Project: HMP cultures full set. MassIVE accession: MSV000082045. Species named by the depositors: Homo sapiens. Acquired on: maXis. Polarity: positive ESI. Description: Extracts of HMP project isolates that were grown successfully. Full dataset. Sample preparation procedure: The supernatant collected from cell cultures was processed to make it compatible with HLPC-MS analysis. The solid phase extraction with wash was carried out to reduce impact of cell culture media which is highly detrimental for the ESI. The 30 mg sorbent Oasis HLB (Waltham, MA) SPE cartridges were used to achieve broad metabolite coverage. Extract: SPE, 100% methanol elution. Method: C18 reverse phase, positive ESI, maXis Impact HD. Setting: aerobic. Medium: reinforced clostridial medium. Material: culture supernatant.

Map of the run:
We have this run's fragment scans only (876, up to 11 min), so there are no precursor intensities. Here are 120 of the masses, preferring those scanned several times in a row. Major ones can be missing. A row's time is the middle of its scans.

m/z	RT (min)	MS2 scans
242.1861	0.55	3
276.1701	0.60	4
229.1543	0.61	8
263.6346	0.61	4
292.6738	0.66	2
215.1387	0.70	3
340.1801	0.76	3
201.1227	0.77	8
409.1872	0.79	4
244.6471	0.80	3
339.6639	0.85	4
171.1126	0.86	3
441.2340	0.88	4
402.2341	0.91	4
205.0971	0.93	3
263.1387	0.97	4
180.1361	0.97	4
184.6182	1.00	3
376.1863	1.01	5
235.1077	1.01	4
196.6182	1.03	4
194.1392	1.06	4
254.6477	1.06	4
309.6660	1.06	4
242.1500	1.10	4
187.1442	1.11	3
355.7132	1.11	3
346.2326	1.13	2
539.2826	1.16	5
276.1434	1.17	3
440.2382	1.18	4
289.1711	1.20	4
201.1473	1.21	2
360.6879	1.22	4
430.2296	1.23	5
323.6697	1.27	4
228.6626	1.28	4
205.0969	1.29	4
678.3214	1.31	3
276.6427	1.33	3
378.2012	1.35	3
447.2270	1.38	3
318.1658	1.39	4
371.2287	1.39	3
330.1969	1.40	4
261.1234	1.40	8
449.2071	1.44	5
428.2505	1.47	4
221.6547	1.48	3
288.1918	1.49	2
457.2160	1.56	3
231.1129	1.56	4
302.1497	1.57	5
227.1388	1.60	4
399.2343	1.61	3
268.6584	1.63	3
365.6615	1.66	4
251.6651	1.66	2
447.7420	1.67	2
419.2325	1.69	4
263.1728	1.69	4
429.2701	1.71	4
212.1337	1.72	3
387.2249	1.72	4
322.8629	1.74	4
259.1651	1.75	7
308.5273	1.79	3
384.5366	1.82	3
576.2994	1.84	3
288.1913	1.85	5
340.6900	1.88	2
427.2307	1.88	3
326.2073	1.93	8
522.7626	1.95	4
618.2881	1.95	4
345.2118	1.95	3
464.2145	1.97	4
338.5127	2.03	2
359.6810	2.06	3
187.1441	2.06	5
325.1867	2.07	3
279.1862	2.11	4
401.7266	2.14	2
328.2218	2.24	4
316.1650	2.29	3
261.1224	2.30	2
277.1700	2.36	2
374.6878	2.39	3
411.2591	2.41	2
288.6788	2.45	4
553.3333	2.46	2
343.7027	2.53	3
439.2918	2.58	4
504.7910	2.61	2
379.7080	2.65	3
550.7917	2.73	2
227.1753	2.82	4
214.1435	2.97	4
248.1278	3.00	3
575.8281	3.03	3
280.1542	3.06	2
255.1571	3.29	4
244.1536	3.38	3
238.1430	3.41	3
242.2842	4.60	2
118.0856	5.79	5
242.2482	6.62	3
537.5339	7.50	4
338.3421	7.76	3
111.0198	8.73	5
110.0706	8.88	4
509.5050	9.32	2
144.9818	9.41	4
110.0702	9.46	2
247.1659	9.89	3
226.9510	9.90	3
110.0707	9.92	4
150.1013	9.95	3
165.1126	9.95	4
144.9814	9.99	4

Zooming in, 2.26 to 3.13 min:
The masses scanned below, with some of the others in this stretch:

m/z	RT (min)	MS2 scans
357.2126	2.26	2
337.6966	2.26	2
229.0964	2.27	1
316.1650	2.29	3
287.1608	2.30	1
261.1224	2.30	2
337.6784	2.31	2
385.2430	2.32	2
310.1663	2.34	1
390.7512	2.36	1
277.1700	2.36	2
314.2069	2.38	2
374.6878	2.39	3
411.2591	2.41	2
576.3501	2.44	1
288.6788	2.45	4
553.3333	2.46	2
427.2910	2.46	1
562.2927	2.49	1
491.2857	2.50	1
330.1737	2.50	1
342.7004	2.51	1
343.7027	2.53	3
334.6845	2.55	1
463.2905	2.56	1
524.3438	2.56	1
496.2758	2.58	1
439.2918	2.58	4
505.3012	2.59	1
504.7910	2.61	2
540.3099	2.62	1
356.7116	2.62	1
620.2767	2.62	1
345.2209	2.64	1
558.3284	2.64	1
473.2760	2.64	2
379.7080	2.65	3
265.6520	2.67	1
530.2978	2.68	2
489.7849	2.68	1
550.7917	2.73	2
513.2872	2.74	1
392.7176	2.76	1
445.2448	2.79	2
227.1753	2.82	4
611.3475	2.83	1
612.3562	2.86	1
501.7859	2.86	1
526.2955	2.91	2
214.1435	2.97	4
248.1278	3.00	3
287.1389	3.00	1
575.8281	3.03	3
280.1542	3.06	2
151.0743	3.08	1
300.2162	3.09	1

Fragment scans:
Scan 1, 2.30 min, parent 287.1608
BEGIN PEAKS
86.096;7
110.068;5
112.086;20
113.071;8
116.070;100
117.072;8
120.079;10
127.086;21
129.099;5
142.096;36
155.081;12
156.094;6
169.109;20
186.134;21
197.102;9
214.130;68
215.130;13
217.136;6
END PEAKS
By mass alone: 116.070 C5H10NO2+, 113.071 C5H9N2O+, 86.096 C5H12N+.

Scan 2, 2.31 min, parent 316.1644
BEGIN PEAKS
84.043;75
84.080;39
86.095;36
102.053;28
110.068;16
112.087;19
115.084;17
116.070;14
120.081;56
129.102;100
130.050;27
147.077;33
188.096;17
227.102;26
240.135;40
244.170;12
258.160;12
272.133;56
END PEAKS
By mass alone: 130.050 C5H8NO3+, 116.070 C5H10NO2+, 102.053 C4H8NO2+, 86.095 C5H12N+, 84.080 C5H10N+. Commonly read as 86.095 (leucine or isoleucine immonium), 84.080 (lysine or pipecolate immonium), though other structures fit.

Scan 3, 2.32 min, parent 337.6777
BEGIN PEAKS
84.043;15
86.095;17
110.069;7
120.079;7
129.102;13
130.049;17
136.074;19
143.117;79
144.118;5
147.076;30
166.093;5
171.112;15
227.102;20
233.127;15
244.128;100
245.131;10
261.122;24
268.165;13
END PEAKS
By mass alone: 86.095 C5H12N+. Commonly read as 86.095 (leucine or isoleucine immonium), though other structures fit.

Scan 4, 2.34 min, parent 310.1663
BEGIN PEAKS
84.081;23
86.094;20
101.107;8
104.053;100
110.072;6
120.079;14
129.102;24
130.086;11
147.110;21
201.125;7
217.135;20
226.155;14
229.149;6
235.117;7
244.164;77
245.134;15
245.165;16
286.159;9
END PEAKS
By mass alone: 101.107 C5H13N2+, 84.081 C5H10N+. Commonly read as 84.081 (lysine or pipecolate immonium), though other structures fit.

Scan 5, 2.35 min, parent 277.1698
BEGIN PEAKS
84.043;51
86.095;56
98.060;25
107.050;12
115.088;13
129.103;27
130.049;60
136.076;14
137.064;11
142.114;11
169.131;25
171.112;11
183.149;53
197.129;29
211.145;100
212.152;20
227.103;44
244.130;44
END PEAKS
By mass alone: 98.060 C5H8NO+, 86.095 C5H12N+. Commonly read as 86.095 (leucine or isoleucine immonium), though other structures fit.

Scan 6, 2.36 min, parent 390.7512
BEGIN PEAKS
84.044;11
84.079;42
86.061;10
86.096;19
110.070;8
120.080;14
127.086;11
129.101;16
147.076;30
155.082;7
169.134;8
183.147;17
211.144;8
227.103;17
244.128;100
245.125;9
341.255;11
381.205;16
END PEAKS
By mass alone: 86.096 C5H12N+, 84.079 C5H10N+, 84.044 C4H6NO+. Commonly read as 86.096 (leucine or isoleucine immonium), 84.079 (lysine or pipecolate immonium), though other structures fit.

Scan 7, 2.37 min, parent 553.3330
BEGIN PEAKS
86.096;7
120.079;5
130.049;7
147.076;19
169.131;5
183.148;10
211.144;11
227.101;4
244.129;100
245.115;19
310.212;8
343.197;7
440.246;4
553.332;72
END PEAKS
Tentatively CC(C)CC(N)C(=O)N1CCCC1C(=O)NC(C(=O)N1CCCC1C(=O)NC(CCC(N)=O)C(=O)O)C(C)C or a related isomer (C26H44N6O7, [M+H]+).

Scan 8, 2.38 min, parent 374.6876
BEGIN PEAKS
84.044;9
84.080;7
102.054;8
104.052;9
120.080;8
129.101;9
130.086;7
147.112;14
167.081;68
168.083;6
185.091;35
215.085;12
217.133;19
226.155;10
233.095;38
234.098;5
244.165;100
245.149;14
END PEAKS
By mass alone: 102.054 C4H8NO2+, 84.080 C5H10N+, 84.044 C4H6NO+.

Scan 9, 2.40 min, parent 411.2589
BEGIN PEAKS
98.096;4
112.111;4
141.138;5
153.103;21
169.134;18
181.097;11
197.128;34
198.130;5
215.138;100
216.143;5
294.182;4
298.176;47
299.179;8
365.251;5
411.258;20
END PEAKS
Peaks explained: 298.176 C14H24N3O4+, 215.138 C10H19N2O3+. Ion C20H35N4O5+, likely [M+H]+ of C20H34N4O5; structure open.

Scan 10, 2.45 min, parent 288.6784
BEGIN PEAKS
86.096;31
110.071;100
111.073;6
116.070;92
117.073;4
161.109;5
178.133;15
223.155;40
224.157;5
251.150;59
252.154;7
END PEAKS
By mass alone: 86.096 C5H12N+. Commonly read as 86.096 (leucine or isoleucine immonium), though other structures fit.

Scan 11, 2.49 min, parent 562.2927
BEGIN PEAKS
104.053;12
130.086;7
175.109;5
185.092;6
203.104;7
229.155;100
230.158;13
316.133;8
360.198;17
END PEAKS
Assigned ions: 229.155 C11H21N2O3+, 130.086 C6H12NO2+, 104.053 C4H10NS+. Ion C24H44N5O8S+, likely [M+H]+ of C24H43N5O8S; structure open.

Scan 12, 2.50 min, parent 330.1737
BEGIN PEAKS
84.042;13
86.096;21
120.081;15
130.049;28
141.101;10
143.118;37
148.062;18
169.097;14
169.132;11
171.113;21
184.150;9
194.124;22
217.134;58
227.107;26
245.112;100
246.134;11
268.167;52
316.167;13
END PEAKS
By mass alone: 130.049 C5H8NO3+, 86.096 C5H12N+. Commonly read as 86.096 (leucine or isoleucine immonium), though other structures fit.

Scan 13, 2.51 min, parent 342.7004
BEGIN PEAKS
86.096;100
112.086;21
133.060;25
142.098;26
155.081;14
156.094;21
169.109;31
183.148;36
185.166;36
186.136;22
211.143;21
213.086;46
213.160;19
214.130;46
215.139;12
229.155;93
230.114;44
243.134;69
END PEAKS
By mass alone: 86.096 C5H12N+. Commonly read as 86.096 (leucine or isoleucine immonium), though other structures fit.

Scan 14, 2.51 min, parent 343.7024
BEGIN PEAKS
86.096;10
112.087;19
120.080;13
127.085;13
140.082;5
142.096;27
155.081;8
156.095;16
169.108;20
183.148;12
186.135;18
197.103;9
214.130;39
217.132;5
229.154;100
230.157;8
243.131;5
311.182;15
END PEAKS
By mass alone: 86.096 C5H12N+.

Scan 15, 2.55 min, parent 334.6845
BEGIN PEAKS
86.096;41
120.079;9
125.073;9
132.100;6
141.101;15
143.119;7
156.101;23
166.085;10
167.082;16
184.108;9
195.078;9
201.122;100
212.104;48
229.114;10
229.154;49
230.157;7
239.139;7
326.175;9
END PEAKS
By mass alone: 86.096 C5H12N+. Commonly read as 86.096 (leucine or isoleucine immonium), though other structures fit.

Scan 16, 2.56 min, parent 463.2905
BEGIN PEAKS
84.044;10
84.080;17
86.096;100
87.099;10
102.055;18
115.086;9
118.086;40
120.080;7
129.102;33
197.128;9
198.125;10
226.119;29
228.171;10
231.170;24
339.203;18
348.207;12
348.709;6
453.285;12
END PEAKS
By mass alone: 118.086 C5H12NO2+, 102.055 C4H8NO2+, 86.096 C5H12N+, 84.080 C5H10N+, 84.044 C4H6NO+. Commonly read as 86.096 (leucine or isoleucine immonium), 84.080 (lysine or pipecolate immonium), though other structures fit.

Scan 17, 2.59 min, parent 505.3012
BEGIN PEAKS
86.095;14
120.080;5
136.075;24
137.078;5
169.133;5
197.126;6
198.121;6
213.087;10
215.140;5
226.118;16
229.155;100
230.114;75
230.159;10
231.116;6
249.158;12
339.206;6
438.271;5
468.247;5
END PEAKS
Assigned product ions: 230.114 C9H16N3O4+, 229.155 C11H21N2O3+, 136.075 C8H10NO+. Ion C26H41N4O6+, likely [M+H]+ of C26H40N4O6; structure open.

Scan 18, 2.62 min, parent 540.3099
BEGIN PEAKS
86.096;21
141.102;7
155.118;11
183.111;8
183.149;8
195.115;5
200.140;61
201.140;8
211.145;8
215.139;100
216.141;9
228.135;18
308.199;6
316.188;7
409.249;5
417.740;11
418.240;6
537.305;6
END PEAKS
By mass alone: 155.118 C8H15N2O+, 86.096 C5H12N+. Commonly read as 86.096 (leucine or isoleucine immonium), though other structures fit.

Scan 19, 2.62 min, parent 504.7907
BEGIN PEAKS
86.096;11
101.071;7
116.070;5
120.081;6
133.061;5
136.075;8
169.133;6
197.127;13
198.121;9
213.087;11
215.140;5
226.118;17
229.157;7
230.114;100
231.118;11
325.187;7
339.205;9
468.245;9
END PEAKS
By mass alone: 101.071 C4H9N2O+, 86.096 C5H12N+.

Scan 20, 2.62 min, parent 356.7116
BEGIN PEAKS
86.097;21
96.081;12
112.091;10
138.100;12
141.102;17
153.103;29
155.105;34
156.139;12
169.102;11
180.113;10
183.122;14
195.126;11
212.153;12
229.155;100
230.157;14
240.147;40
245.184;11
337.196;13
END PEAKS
By mass alone: 153.103 C8H13N2O+, 96.081 C6H10N+, 86.097 C5H12N+. Commonly read as 86.097 (leucine or isoleucine immonium), though other structures fit.

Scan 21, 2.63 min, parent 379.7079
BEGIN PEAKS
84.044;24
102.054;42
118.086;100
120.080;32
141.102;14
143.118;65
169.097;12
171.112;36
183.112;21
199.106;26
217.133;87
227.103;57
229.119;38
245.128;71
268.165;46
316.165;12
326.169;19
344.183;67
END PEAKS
By mass alone: 118.086 C5H12NO2+, 102.054 C4H8NO2+, 84.044 C4H6NO+. Commonly read as 84.044 (glutamate or glutamine fragment), though other structures fit.

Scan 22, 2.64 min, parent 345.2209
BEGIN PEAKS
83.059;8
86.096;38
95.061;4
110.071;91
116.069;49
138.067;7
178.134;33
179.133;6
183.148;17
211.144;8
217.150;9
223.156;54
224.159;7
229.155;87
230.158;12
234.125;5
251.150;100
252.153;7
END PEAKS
Reads as magnesium adduct ion (MgC13H34N2O5Na+).

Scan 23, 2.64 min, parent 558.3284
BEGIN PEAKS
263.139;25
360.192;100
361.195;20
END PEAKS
Peaks explained: 360.192 C19H26N3O4+, 263.139 C14H19N2O3+. [M+H]+ of C29H43N5O6; probably CC(C)C(N)C(=O)NC(C(=O)N1CCCC1C(=O)N1CCCC1C(=O)NC(Cc1ccccc1)C(=O)O)C(C)C or a near isomer. Class: Polypeptides.

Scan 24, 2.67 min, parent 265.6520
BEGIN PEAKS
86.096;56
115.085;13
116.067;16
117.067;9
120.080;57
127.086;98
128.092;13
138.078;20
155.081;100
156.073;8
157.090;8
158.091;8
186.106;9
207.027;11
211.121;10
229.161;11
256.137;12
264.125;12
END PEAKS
Unknown.

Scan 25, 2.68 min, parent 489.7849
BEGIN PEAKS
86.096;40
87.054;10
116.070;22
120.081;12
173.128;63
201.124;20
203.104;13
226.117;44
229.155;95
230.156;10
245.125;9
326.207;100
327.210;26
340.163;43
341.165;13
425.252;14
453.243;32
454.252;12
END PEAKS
By mass alone: 116.070 C5H10NO2+, 87.054 C3H7N2O+, 86.096 C5H12N+. Commonly read as 86.096 (leucine or isoleucine immonium), though other structures fit.

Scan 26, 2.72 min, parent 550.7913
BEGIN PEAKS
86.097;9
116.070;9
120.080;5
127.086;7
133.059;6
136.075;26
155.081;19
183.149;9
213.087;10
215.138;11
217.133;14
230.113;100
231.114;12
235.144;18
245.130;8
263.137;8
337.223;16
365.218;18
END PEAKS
By mass alone: 116.070 C5H10NO2+, 86.097 C5H12N+.

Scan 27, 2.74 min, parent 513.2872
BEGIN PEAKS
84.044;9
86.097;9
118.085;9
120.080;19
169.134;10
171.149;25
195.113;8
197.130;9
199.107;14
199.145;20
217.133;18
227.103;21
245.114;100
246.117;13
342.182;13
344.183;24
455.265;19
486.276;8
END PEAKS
By mass alone: 171.149 C9H19N2O+, 118.085 C5H12NO2+, 86.097 C5H12N+, 84.044 C4H6NO+.

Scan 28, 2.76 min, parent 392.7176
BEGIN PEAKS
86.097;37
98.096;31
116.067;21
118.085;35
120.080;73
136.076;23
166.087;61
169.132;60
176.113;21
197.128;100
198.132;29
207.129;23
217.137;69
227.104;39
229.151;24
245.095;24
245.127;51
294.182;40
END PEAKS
By mass alone: 166.087 C9H12NO2+, 136.076 C8H10NO+, 118.085 C5H12NO2+, 98.096 C6H12N+, 86.097 C5H12N+. Commonly read as 136.076 (tyrosine immonium), 86.097 (leucine or isoleucine immonium), though other structures fit.

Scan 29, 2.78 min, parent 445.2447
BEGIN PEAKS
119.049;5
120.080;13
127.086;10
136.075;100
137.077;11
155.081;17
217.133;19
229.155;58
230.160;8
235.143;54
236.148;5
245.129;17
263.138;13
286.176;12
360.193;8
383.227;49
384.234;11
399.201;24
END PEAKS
Ranked ion formulas (unconfirmed): C23H33N4O5+, score 0.13. Precursor loses C2H6O to 399.201.

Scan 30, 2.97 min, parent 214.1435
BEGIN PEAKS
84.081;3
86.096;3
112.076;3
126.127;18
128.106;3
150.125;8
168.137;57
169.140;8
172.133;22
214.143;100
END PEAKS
Fragments: 172.133 C9H18NO2+, 168.137 C10H18NO+. Ion C11H20NO3+, likely [M+H]+ of C11H19NO3; structure open. Class: Carboxylic acids and derivatives.
Candidates for C11H19NO3 [M+H]+, with the chance of each: 4-methyl-2-[[(Z)-4-oxopent-2-en-2-yl]amino]pentanoic acid, CC(=O)C=C(C)NC(CC(C)C)C(=O)O, p=0.30; CCC(C)C(NC(C)=CC(C)=O)C(=O)O (in silico), p=0.03; something else, p=0.67

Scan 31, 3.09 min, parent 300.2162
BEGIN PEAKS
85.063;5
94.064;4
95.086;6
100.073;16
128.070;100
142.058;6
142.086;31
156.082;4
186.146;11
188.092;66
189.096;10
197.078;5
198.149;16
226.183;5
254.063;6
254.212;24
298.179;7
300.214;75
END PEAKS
Fragments: 254.212 C15H28NO2+, 198.149 C11H20NO2+, 188.092 C8H14NO4+, 142.086 C7H12NO2+, 128.070 C6H10NO2+, 95.086 C7H11+. Ion C16H30NO4+, likely [M+H]+ of C16H29NO4; structure open. Class: Carboxylic acids and derivatives.
Candidates for C16H29NO4 [M+H]+, with the chance of each: 4-(2-ethylhexoxy)-4-oxo-2-pyrrolidin-1-ylbutanoic acid, CCCCC(CC)COC(=O)CC(C(=O)O)N1CCCC1, p=0.22; CCCCC(CC)COC(=O)CCN1CCCC1C(=O)O (in silico), p=0.08; something else, p=0.70

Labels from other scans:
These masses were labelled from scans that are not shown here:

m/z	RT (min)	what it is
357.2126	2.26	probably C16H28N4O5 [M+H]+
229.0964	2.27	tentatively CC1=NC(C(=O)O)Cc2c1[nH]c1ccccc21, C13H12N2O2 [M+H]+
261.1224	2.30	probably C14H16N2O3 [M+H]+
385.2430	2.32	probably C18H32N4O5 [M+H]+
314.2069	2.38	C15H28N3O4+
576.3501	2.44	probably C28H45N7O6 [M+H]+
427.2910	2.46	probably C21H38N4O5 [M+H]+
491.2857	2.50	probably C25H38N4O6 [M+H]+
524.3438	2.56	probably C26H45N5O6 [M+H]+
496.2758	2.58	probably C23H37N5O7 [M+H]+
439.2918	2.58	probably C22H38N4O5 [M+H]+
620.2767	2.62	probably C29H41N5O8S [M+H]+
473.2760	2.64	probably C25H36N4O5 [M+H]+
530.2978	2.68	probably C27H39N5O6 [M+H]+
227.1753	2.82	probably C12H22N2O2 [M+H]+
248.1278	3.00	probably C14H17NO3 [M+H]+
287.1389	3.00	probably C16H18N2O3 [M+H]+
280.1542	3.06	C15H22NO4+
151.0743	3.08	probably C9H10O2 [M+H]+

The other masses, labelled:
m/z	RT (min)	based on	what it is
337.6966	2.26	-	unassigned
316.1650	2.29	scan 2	unassigned
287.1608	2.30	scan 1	unassigned
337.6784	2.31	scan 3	unassigned
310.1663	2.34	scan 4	unassigned
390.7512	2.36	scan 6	unassigned
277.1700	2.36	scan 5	unassigned
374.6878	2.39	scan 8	unassigned
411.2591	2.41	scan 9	probably C20H34N4O5 [M+H]+
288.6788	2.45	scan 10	unassigned
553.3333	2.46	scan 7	tentatively CC(C)CC(N)C(=O)N1CCCC1C(=O)NC(C(=O)N1CCCC1C(=O)NC(CCC(N)=O)C(=O)O)C(C)C or an isomer, C26H44N6O7 [M+H]+
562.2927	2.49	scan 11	probably C24H43N5O8S [M+H]+
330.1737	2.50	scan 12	unassigned
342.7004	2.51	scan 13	unassigned
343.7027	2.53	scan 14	unassigned
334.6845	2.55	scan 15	unassigned
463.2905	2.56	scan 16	unassigned
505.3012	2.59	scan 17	probably C26H40N4O6 [M+H]+
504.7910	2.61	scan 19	unassigned
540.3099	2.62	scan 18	unassigned
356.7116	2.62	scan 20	unassigned
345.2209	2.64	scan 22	probably a magnesium adduct ion
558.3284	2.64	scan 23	likely CC(C)C(N)C(=O)NC(C(=O)N1CCCC1C(=O)N1CCCC1C(=O)NC(Cc1ccccc1)C(=O)O)C(C)C or an isomer, C29H43N5O6 [M+H]+
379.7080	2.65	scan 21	unassigned
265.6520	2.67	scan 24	unassigned
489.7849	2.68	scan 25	unassigned
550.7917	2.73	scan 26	unassigned
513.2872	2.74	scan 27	unassigned
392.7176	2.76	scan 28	unassigned
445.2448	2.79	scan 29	unassigned
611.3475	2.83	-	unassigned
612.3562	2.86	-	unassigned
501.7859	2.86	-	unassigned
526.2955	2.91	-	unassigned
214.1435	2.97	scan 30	probably C11H19NO3 [M+H]+
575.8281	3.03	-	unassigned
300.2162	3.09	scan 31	probably C16H29NO4 [M+H]+